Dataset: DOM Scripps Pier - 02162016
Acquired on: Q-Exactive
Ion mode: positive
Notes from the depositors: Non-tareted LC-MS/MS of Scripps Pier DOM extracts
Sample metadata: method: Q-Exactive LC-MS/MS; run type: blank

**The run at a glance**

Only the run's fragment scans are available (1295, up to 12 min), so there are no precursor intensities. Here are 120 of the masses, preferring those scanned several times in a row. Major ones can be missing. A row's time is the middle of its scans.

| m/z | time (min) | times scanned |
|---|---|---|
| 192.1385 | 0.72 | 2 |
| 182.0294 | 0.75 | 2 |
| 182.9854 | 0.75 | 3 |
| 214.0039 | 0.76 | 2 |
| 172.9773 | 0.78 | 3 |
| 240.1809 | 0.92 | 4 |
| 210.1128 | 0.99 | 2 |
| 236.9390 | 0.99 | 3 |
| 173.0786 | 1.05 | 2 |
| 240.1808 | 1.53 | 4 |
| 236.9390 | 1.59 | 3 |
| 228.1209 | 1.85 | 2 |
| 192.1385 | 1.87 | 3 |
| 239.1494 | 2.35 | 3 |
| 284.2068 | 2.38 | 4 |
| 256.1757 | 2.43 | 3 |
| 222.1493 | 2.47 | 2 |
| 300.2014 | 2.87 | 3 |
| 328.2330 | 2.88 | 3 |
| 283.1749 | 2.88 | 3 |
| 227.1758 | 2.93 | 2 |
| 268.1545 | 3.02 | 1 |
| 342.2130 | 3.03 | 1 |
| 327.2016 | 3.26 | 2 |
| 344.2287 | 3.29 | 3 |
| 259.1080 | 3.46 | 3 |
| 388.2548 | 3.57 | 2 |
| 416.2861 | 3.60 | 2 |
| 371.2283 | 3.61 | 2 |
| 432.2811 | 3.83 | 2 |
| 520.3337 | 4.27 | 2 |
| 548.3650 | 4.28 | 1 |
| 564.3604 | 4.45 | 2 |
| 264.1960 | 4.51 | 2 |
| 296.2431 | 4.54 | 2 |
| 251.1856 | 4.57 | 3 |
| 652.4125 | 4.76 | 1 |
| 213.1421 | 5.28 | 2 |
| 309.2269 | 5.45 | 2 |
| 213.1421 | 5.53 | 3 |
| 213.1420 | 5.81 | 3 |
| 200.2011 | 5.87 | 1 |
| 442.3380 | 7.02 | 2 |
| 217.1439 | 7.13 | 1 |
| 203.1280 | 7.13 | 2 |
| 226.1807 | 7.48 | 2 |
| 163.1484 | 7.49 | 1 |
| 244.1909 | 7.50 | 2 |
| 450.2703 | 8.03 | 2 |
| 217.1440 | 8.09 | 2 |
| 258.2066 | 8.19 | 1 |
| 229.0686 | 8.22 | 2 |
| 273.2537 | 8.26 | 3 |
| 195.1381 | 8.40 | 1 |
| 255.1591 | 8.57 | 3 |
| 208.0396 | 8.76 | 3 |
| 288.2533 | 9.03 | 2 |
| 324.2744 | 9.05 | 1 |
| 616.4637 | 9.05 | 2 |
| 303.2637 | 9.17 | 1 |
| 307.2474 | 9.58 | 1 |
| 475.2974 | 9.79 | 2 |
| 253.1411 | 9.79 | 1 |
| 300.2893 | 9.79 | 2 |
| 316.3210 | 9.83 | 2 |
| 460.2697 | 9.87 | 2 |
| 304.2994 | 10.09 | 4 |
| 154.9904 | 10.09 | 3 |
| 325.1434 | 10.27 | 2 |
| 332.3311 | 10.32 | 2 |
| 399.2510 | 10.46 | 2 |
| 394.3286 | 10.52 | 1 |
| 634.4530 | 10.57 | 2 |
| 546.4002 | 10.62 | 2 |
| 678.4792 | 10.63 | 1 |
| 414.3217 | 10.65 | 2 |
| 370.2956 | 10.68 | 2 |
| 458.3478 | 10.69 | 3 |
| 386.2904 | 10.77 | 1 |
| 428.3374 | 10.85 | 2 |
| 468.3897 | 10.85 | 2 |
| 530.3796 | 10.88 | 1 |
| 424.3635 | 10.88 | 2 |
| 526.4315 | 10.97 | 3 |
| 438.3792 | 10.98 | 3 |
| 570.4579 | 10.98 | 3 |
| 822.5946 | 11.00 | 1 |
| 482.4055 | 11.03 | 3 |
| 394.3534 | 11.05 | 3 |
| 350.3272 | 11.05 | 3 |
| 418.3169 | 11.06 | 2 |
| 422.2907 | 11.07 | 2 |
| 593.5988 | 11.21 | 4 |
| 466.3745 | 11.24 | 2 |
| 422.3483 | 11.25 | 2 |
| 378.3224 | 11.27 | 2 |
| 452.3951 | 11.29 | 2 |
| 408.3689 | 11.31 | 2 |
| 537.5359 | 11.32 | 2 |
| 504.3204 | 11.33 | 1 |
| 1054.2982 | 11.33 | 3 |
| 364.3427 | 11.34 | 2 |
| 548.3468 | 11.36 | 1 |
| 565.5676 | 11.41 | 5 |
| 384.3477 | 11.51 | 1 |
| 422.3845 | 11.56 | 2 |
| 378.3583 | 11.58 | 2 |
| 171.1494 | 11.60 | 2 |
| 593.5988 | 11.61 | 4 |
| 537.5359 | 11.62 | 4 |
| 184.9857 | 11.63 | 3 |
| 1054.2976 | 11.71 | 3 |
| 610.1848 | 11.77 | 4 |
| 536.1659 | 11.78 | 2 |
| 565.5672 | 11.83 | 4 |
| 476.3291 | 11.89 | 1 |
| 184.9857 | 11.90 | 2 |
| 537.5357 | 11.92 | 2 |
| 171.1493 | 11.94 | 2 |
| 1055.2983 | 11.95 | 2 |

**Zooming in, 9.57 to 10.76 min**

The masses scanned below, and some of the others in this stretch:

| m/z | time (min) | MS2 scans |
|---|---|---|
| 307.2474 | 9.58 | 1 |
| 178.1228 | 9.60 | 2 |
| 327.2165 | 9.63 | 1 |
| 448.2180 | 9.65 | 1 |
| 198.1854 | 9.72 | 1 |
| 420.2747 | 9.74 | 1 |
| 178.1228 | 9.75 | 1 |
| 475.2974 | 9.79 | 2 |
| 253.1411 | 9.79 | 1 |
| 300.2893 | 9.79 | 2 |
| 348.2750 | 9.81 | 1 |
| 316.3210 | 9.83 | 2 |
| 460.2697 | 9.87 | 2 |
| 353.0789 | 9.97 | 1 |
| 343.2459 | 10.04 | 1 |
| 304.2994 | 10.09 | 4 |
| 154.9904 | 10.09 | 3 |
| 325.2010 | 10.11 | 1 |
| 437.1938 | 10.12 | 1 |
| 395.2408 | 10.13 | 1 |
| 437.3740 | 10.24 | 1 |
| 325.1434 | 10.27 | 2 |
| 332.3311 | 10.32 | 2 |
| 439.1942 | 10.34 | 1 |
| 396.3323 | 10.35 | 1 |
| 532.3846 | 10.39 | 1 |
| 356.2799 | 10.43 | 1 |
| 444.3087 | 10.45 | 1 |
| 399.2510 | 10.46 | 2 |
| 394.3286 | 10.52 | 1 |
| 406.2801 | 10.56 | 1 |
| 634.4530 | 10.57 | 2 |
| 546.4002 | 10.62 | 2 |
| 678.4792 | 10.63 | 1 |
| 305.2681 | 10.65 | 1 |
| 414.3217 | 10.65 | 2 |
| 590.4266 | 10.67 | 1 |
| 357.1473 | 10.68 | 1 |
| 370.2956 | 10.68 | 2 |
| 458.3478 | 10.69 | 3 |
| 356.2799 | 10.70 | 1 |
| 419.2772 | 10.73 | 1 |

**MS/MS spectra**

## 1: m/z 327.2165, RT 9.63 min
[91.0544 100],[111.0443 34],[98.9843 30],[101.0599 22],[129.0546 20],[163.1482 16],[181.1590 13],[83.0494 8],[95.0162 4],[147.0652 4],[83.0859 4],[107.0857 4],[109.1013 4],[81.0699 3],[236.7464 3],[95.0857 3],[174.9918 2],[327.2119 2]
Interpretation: Tentative composition C18H31O5+. Confidence 0.77.
Assigned peaks:
- 83.0494 C5H7O+
- 91.0544 C7H7+
- 101.0599 C5H9O2+
- 111.0443 C6H7O2+
- 129.0546 C6H9O3+ (loss of C12H22O2)
- 147.0652 C6H11O4+ (loss of C12H20O)
- 163.1482 C12H19+ (loss of C6H12O5)
- 181.1590 C12H21O+ (loss of C6H10O4)

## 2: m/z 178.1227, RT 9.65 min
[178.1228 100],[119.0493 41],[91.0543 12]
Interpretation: Ion formula C11H16NO+; adduct and structure open. Confidence 1.00.
Assigned peaks:
- 91.0543 C7H7+ (loss of C4H9NO)
- 119.0493 C8H7O+ (loss of C3H9N)
- 178.1228 precursor

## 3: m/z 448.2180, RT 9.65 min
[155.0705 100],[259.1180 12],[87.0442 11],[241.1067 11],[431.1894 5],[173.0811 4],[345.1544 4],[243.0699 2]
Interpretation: [M+NH4]+ of C20H30O10; best candidate, uncertain: CC1CC(=O)OC(C)CC(=O)OC(C)CC(=O)OC(C)CC(=O)OC(C)CC(=O)O1. Confidence 0.66.
Structure candidates for C20H30O10 [M+NH4]+, most likely first:
- CC1CC(=O)OC(C)CC(=O)OC(C)CC(=O)OC(C)CC(=O)OC(C)CC(=O)O1 (0.66)
- CCC1OC(=O)C(CC)OC(=O)C(CC)OC(=O)C(CC)OC(=O)C(CC)OC1=O (0.03)
- other (0.31)
Assigned peaks:
- 87.0442 C4H7O2+
- 155.0705 C8H11O3+
- 173.0811 C8H13O4+
- 241.1067 C12H17O5+
- 259.1180 C12H19O6+ (loss of C8H15NO4)

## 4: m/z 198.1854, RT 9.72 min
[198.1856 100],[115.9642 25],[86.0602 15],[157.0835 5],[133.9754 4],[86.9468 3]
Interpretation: Ion C12H24NO+, likely [M+H]+ of C12H23NO; structure open.

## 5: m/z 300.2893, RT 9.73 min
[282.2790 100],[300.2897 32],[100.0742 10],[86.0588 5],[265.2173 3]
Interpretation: A weak lead: SPB 18:1;O2, C18H37NO2, [M+H]+. Confidence 0.59.
Assigned peaks:
- 282.2790 C18H36NO+ (loss of H2O)
- 300.2897 precursor

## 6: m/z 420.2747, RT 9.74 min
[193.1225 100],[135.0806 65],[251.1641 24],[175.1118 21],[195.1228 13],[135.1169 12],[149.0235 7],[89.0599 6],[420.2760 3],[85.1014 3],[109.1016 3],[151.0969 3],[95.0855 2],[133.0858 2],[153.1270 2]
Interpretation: [M+NH4]+ of C24H34O5; best candidate, uncertain: CC(O)COc1ccc(C(C)(C)c2ccc(OCC(C)OCC(C)O)cc2)cc1. Confidence 0.70. Likely class: Benzene and substituted derivatives.
Structure candidates for C24H34O5 [M+NH4]+, most likely first:
- CC(O)COc1ccc(C(C)(C)c2ccc(OCC(C)OCC(C)O)cc2)cc1 (0.70)
- other (0.30)
Assigned peaks:
- 135.0806 C9H11O+
- 135.1169 C10H15+
- 149.0235 C8H5O3+
- 175.1118 C12H15O+
- 193.1225 C12H17O2+
- 195.1228 C8H19O5+
- 251.1641 C15H23O3+ (loss of C9H15NO2)
- 420.2760 precursor

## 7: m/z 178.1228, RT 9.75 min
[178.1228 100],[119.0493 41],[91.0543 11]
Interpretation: Ion formula C11H16NO+; adduct and structure open. Confidence 1.00.
Assigned peaks:
- 91.0543 C7H7+ (loss of C4H9NO)
- 119.0493 C8H7O+ (loss of C3H9N)
- 178.1228 precursor

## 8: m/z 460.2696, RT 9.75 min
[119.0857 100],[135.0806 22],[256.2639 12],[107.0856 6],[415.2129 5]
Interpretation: Ranked ion formulas (unconfirmed): C26H38NO6+, score 0.85. If C26H38NO6+: peaks explained: 415.2129 C24H31O6+, 135.0806 C9H11O+, 119.0857 C9H11+, 107.0856 C8H11+.

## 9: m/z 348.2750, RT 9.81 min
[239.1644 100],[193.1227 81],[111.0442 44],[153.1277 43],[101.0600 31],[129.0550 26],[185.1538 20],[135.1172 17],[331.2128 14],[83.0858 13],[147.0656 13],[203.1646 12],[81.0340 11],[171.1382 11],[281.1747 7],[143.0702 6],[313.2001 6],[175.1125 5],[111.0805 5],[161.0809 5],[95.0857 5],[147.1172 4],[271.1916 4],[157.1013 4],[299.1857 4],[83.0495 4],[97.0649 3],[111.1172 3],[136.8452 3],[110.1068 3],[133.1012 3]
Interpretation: Tentative composition C18H38NO5+. Another ion of the same compound would help confirm this. Confidence 0.57.
Assigned peaks:
- 81.0340 C5H5O+
- 83.0858 C6H11+
- 95.0857 C7H11+
- 101.0600 C5H9O2+
- 111.0442 C6H7O2+
- 111.0805 C7H11O+
- 129.0550 C6H9O3+
- 135.1172 C10H15+
- 143.0702 C7H11O3+
- 147.0656 C6H11O4+
- 147.1172 C11H15+
- 153.1277 C10H17O+
- 161.0809 C7H13O4+ (loss of C11H25NO)
- 171.1382 C10H19O2+ (loss of C8H19NO3)
- 175.1125 C12H15O+
- 185.1538 C11H21O2+ (loss of C7H17NO3)
- 203.1646 C11H23O3+ (loss of C7H15NO2)

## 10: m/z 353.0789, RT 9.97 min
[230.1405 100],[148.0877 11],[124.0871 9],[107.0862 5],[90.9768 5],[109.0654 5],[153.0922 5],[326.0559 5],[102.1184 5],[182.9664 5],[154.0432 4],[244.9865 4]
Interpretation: Low-mass fragments fit 153.0922 C9H13O2+, 124.0871 C6H10N3+, 109.0654 C7H9O+, 107.0862 C8H11+.

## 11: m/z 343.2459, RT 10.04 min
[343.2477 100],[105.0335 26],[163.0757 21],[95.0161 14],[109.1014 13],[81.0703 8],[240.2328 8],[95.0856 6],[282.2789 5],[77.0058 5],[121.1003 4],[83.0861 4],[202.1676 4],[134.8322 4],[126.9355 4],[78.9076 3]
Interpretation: Ion formula C17H36NaO5+; adduct and structure open. Another ion of the same compound would help confirm this.

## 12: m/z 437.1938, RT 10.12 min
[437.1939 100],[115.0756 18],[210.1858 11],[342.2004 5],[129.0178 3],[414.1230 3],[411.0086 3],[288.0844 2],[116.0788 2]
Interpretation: Ion C24H30NaO6+, likely [M+Na]+ of C24H30O6; structure open.

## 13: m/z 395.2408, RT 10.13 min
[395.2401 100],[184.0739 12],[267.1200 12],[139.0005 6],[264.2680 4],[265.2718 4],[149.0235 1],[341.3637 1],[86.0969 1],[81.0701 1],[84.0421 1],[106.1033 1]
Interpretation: Low-mass fragments fit 86.0969 C5H12N+, 81.0701 C6H9+.

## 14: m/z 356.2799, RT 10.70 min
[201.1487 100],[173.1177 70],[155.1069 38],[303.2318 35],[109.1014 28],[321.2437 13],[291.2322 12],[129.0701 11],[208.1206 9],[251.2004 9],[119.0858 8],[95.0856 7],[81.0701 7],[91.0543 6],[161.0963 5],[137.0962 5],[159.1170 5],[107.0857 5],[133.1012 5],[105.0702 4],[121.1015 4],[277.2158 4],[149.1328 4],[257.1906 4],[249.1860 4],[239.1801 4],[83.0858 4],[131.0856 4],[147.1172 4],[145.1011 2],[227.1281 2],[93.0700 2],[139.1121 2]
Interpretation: Ion C20H38NO4+, likely [M+NH4]+ of C20H34O4; structure open. Confidence 0.84.
Assigned peaks:
- 81.0701 C6H9+
- 91.0543 C7H7+
- 95.0856 C7H11+
- 105.0702 C8H9+
- 107.0857 C8H11+
- 109.1014 C8H13+
- 119.0858 C9H11+
- 121.1015 C9H13+
- 129.0701 C10H9+
- 133.1012 C10H13+
- 137.0962 C9H13O+
- 149.1328 C11H17+
- 155.1069 C9H15O2+
- 159.1170 C12H15+
- 161.0963 C11H13O+
- 173.1177 C9H17O3+ (loss of C11H21NO)
- 201.1487 C11H21O3+ (loss of C9H17NO)
- 251.2004 C16H27O2+ (loss of C4H11NO2)
- 277.2158 C18H29O2+
- 291.2322 C19H31O2+
- 303.2318 C20H31O2+ (loss of 2 H2O + NH3)
- 321.2437 C20H33O3+ (loss of H2O + NH3)

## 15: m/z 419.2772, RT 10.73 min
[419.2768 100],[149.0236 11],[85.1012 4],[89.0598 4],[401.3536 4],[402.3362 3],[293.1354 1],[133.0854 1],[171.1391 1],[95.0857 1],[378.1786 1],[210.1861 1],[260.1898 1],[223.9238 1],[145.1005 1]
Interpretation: Ion C23H40NaO5+, likely [M+Na]+ of C23H40O5; structure open. Another ion of the same compound would help confirm this. Confidence 0.90.
Assigned peaks:
- 85.1012 C6H13+
- 95.0857 C7H11+
- 149.0236 C8H5O3+
- 171.1391 C10H19O2+
- 293.1354 C14H22NaO5+ (loss of C9H18)
- 419.2768 precursor

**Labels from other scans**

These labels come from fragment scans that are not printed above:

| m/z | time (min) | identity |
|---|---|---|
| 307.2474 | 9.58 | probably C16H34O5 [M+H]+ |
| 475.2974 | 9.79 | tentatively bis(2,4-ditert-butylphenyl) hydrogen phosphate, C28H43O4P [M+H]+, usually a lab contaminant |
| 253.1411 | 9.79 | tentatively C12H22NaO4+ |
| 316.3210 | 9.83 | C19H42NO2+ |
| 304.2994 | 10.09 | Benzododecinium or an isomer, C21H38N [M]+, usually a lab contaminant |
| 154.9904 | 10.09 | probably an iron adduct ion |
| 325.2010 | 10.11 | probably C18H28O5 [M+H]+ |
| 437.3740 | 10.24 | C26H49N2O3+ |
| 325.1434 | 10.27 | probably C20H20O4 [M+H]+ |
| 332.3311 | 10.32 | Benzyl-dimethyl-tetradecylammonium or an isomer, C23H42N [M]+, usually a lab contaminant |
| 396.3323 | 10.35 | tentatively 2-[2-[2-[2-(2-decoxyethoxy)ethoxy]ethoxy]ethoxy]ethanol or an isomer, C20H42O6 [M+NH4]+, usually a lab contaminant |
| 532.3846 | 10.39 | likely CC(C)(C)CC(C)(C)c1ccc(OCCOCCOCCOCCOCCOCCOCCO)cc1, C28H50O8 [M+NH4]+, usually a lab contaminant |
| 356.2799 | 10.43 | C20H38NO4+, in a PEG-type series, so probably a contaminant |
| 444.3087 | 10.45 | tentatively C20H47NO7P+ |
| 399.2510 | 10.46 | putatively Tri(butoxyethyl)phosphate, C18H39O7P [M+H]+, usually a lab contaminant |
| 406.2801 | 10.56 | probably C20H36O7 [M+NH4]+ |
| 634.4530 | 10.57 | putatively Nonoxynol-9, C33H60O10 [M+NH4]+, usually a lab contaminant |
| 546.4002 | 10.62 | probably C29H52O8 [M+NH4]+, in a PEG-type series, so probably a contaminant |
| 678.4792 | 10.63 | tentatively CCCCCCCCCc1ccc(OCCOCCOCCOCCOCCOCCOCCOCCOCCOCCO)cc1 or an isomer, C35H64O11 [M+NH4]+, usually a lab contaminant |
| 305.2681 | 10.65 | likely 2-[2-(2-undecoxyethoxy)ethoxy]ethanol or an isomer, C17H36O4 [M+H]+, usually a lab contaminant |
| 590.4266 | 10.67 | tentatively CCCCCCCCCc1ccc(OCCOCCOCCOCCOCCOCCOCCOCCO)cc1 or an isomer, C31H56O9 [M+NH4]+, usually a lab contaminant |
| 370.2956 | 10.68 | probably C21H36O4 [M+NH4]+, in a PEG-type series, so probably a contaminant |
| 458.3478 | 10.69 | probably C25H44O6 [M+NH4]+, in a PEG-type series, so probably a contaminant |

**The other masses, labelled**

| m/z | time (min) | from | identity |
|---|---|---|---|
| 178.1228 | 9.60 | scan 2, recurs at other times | C11H16NO+ (perhaps background, or a peak's tail) |
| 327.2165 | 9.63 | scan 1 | tentatively C18H31O5+ |
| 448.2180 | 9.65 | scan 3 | tentatively CC1CC(=O)OC(C)CC(=O)OC(C)CC(=O)OC(C)CC(=O)OC(C)CC(=O)O1, C20H30O10 [M+NH4]+, usually a lab contaminant |
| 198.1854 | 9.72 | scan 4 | probably C12H23NO [M+H]+ |
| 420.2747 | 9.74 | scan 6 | tentatively CC(O)COc1ccc(C(C)(C)c2ccc(OCC(C)OCC(C)O)cc2)cc1, C24H34O5 [M+NH4]+, usually a lab contaminant |
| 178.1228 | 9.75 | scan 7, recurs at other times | C11H16NO+ (perhaps background, or a peak's tail) |
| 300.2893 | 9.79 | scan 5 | tentatively SPB 18:1;O2, C18H37NO2 [M+H]+ |
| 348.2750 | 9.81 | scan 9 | tentatively C18H38NO5+ |
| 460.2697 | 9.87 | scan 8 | unknown |
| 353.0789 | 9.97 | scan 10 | unknown |
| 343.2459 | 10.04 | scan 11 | probably C17H36NaO5+ |
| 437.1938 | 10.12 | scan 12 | probably C24H30O6 [M+Na]+ |
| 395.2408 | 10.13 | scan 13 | unknown |
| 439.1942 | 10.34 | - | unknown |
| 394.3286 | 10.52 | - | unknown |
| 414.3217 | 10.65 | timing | probably [M+NH4]+ of the molecule that gives 419.2772 (C23H40O5) |
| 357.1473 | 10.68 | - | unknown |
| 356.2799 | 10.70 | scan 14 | probably C20H34O4 [M+NH4]+, in a PEG-type series, so probably a contaminant |
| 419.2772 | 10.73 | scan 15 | probably C23H40O5 [M+Na]+ |

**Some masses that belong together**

- At 10.73 min, 2 masses probably come from one molecule, C23H40O5: 419.2772 [M+Na]+ and 414.3217 [M+NH4]+.